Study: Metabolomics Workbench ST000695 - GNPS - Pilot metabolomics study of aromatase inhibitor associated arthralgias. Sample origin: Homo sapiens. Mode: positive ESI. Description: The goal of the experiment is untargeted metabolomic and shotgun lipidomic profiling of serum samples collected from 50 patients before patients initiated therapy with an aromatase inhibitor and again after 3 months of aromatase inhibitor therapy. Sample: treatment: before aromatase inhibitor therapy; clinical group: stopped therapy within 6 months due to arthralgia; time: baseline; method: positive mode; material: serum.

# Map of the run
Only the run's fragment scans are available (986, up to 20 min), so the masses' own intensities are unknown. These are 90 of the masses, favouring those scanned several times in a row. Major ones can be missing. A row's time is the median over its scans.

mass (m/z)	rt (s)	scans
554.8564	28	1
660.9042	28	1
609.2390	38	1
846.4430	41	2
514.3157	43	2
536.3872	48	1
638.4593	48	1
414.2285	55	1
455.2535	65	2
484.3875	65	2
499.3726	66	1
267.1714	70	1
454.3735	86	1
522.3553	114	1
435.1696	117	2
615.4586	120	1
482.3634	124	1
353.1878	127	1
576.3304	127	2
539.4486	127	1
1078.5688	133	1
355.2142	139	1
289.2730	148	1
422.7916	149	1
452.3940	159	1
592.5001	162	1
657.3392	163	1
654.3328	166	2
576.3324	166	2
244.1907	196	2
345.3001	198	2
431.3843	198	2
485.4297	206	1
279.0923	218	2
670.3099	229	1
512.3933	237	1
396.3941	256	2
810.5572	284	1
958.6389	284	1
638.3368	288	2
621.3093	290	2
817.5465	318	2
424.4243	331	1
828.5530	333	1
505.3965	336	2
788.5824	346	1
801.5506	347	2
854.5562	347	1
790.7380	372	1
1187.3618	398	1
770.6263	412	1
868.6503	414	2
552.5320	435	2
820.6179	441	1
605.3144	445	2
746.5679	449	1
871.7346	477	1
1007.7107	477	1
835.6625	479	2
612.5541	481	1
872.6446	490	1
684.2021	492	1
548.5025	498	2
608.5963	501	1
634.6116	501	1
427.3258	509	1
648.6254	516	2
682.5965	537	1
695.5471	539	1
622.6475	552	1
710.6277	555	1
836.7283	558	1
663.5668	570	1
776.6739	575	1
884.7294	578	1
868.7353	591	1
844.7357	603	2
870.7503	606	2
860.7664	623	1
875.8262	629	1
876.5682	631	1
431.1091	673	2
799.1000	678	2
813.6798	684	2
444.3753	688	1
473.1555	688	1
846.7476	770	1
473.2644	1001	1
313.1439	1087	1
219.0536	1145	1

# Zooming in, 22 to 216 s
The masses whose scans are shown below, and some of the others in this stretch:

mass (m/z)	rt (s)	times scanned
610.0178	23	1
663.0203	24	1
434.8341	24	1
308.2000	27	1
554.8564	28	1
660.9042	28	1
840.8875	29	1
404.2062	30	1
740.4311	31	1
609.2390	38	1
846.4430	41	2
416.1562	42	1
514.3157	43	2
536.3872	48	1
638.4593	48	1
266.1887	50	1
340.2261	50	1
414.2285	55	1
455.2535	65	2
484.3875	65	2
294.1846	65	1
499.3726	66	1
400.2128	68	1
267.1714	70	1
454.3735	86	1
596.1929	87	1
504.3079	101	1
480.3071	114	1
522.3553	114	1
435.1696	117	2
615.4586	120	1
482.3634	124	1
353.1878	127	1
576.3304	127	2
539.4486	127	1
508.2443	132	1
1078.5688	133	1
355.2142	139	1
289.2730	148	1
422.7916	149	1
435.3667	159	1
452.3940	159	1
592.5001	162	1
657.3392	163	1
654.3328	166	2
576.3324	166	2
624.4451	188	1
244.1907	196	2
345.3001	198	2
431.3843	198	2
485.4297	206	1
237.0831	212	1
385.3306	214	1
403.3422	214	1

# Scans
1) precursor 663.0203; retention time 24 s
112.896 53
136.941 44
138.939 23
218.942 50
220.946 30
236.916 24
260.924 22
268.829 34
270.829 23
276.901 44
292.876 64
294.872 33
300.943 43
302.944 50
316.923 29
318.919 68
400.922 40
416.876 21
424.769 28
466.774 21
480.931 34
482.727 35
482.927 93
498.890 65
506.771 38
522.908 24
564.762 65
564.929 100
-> Reads as inorganic or metal-containing ion.

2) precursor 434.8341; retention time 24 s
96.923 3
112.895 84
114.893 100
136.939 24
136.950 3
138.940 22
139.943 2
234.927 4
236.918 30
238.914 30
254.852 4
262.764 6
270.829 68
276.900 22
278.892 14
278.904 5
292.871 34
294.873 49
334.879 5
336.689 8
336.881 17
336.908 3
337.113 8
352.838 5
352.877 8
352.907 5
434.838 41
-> Reads as inorganic or metal-containing ion.

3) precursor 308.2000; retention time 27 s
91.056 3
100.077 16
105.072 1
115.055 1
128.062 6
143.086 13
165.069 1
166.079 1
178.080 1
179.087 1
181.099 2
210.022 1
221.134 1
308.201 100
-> The ion is C21H26NO+.
Fragment ions: 100.077: C5H10NO+ | 143.086: C11H11+ | 179.087: C14H11+ | 221.134: C17H17+ | 308.201: C21H26NO+ precursor
Ranked candidates for C21H27NO2 [M+H-H2O]+: CCC(=O)N(C)CC(C)C(O)(Cc1ccccc1)c1ccccc1 (0.04) | 3-methyl-4-morpholin-4-yl-1,2-diphenylbutan-2-ol, CC(CN1CCOCC1)C(O)(Cc1ccccc1)c1ccccc1 (0.03) | Norpropoxyphene, CCC(=O)OC(Cc1ccccc1)(c1ccccc1)C(C)CNC (0.03) | something else (0.90)

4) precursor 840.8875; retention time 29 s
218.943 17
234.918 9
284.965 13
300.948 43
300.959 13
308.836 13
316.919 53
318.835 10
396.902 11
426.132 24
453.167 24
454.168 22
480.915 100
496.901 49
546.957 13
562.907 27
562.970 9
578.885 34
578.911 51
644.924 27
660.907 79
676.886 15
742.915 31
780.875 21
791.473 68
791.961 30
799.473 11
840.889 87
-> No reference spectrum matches. No confident formula. Mass differences fit C2H4O2 to 780.875, H3PO4 to 742.915.

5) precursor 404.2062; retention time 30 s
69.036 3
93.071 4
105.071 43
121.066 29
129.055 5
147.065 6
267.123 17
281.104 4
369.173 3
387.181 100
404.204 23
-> Likely formula C22H26O6 ([M+NH4]+, ion C22H30NO6+).
Fragment ions: 105.071: C8H9+ | 121.066: C8H9O+ | 129.055: C6H9O3+ | 147.065: C6H11O4+ | 267.123: C14H19O5+ | 387.181: C22H27O6+ | 404.204: C22H30NO6+ precursor
Ranked candidates for C22H26O6 [M+NH4]+: Cc1ccc(C2OC3COC(c4ccc(C)cc4)OC3C(C(O)CO)O2)cc1 (0.47) | Cc1cccc(C2OC3COC(c4cccc(C)c4)OC3C(C(O)CO)O2)c1 (0.06) | Cc1ccccc1C1OC2COC(c3ccccc3C)OC2C(C(O)CO)O1 (0.05) | Cc1ccc(C2OCC(C3OC(c4ccc(C)cc4)OC3C(O)CO)O2)cc1 (0.04) | something else (0.38)

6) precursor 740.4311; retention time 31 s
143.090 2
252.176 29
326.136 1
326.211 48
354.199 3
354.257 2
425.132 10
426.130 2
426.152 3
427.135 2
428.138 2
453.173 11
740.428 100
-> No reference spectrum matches. Ranked ion formulas (unconfirmed): C35H67NO13P+, score 0.16.

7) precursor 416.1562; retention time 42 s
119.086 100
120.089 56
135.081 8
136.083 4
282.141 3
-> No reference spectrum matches. No confident formula. Low-mass fragments fit 119.086 C9H11+.

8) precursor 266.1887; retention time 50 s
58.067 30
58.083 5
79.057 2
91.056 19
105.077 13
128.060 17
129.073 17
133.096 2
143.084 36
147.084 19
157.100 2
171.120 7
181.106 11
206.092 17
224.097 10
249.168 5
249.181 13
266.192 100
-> Best ion formula, uncertain: C19H24N+. Some main peaks are unassigned, so the spectrum may be mixed.

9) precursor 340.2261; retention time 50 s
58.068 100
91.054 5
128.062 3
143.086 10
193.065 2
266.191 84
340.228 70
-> Tentatively Levopropoxyphene, CCC(=O)OC(Cc1ccccc1)(c1ccccc1)C(C)CN(C)C (C22H29NO2, [M+H]+).

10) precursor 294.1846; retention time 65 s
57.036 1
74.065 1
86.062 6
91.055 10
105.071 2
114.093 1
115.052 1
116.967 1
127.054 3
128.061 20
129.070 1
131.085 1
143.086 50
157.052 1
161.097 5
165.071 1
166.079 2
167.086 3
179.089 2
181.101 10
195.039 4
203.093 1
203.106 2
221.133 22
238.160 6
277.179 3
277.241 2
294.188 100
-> Best ion formula, uncertain: C20H24NO+.
Fragment ions: 91.055: C7H7+ | 105.071: C8H9+ | 127.054: C10H7+ | 143.086: C11H11+ | 161.097: C11H13O+ | 167.086: C13H11+ | 181.101: C14H13+ | 221.133: C17H17+ | 238.160: C17H20N+ | 294.188: C20H24NO+ precursor

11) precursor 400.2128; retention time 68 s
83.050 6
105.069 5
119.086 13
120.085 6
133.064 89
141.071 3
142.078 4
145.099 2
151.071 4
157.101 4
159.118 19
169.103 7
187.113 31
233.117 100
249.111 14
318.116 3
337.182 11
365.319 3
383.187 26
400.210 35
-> Likely formula C23H26O5 ([M+NH4]+, ion C23H30NO5+).
Fragment ions: 83.050: C5H7O+ | 119.086: C9H11+ | 133.064: C9H9O+ | 159.118: C12H15+ | 187.113: C13H15O+ | 233.117: C14H17O3+ | 249.111: C14H17O4+ | 337.182: C22H25O3+ | 383.187: C23H27O5+ | 400.210: C23H30NO5+ precursor

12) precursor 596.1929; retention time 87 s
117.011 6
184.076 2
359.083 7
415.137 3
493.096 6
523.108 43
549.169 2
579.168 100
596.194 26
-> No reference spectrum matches. No confident formula. Mass differences fit NH3 to 579.168.

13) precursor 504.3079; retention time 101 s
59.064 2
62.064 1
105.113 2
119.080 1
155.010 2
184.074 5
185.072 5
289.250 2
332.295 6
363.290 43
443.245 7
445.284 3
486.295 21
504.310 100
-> Best ion formula, uncertain: C25H47NO7P+.
Fragment ions: 155.010: C3H8O5P+ | 184.074: C5H15NO4P+ | 332.295: C22H38NO+ | 363.290: C23H39O3+ | 504.310: C25H47NO7P+ precursor

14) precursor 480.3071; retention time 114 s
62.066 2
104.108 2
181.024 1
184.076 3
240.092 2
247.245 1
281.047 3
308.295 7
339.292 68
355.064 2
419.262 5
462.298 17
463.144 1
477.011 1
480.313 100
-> Fragments are those of a lysophosphatidylethanolamine. Mass fits LPE 18:1, C23H46NO7P, as [M+H]+.
Fragment ions: 308.295: C20H38NO+ | 339.292: C21H39O3+ | 462.298: C23H45NO6P+ | 480.313: C23H47NO7P+ precursor

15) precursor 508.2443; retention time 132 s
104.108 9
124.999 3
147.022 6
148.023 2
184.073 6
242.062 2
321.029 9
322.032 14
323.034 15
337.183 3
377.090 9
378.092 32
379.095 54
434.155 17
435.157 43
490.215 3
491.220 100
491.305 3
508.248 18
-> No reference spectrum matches. Ranked ion formulas (unconfirmed): C25H38N3O6S+, score 0.41; C33H34NO4+, score 0.27. Mass differences fit NH3 to 491.220. Low-mass fragments fit 104.108 C5H14NO+.

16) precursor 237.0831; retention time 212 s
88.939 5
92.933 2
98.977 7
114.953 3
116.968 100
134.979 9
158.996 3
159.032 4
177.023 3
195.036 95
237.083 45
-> Reads as inorganic or metal-containing ion.

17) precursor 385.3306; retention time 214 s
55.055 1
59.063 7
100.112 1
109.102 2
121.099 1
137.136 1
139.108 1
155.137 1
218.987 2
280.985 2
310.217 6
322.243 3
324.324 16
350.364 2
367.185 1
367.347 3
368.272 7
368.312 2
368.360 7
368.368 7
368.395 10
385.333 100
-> Best ion formula, uncertain: C23H45O4+. Another ion of the same compound would help confirm this.

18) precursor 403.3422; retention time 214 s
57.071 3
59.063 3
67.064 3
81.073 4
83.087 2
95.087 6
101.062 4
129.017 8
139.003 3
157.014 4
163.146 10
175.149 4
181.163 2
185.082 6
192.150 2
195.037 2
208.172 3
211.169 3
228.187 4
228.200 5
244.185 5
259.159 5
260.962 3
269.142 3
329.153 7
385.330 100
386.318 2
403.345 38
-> Likely formula C23H46O5 ([M+H]+, ion C23H47O5+). This scan alone may not settle the call.
Fragment ions: 95.087: C7H11+ | 175.149: C13H19+ | 385.330: C23H45O4+ | 403.345: C23H47O5+ precursor
Ranked candidates for C23H46O5 [M+H]+: [3-hydroxy-2,2-bis(hydroxymethyl)propyl] octadecanoate, CCCCCCCCCCCCCCCCCC(=O)OCC(CO)(CO)CO (0.31) | [2-hydroxy-3-(2-hydroxyethoxy)propyl] octadecanoate, CCCCCCCCCCCCCCCCCC(=O)OCC(O)COCCO (0.06) | CC(CCC(C(=O)OCC(CO)(CO)CO)C(C)CC(C)(C)C)CC(C)(C)C (0.06) | CC(C)CCCCCCCCCCCCCCC(=O)OCC(CO)(CO)CO (0.04) | something else (0.53)

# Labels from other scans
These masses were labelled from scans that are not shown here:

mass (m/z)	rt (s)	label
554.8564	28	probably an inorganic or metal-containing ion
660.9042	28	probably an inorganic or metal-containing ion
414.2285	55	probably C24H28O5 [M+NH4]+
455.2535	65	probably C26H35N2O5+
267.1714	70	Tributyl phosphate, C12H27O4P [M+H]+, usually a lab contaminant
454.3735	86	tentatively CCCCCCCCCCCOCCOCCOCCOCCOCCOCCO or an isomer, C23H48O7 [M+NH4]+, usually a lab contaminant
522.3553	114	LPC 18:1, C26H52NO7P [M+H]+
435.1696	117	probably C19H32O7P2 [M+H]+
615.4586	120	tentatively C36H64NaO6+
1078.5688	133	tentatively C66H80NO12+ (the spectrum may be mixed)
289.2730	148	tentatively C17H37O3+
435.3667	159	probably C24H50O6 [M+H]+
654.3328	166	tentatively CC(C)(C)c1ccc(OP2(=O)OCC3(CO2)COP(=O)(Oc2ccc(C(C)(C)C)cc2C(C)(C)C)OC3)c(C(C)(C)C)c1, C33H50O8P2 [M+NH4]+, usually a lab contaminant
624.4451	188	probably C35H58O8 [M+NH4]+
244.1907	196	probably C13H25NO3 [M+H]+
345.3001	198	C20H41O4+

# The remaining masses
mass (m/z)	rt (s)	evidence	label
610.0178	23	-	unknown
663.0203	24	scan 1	probably an inorganic or metal-containing ion
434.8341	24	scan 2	probably an inorganic or metal-containing ion
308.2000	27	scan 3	C21H26NO+
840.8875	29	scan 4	unknown
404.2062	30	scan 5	probably C22H26O6 [M+NH4]+
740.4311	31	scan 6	unknown
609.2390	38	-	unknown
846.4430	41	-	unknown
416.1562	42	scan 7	unknown
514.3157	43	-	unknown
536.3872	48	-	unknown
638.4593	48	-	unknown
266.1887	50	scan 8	tentatively C19H24N+ (the spectrum may be mixed)
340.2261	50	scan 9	tentatively Levopropoxyphene, C22H29NO2 [M+H]+
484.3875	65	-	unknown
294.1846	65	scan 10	tentatively C20H24NO+
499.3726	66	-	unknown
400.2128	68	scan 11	probably C23H26O5 [M+NH4]+
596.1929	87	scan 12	unknown
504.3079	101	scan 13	tentatively C25H47NO7P+
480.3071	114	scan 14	LPE 18:1, C23H46NO7P [M+H]+
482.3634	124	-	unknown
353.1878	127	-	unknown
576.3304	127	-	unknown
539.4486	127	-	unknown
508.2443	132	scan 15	unknown
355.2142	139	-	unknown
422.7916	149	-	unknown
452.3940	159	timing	probably [M+NH4]+ of the molecule that gives 435.3667 (C24H50O6)
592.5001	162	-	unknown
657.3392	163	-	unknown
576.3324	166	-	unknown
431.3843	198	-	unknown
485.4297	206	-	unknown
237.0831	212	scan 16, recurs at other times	probably an inorganic or metal-containing ion (perhaps background, or a peak's tail)
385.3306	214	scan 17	tentatively C23H45O4+
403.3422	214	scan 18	probably C23H46O5 [M+H]+

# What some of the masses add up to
- At 159 s, 2 masses probably come from one molecule, C24H50O6: 435.3667 [M+H]+ and 452.3940 [M+NH4]+.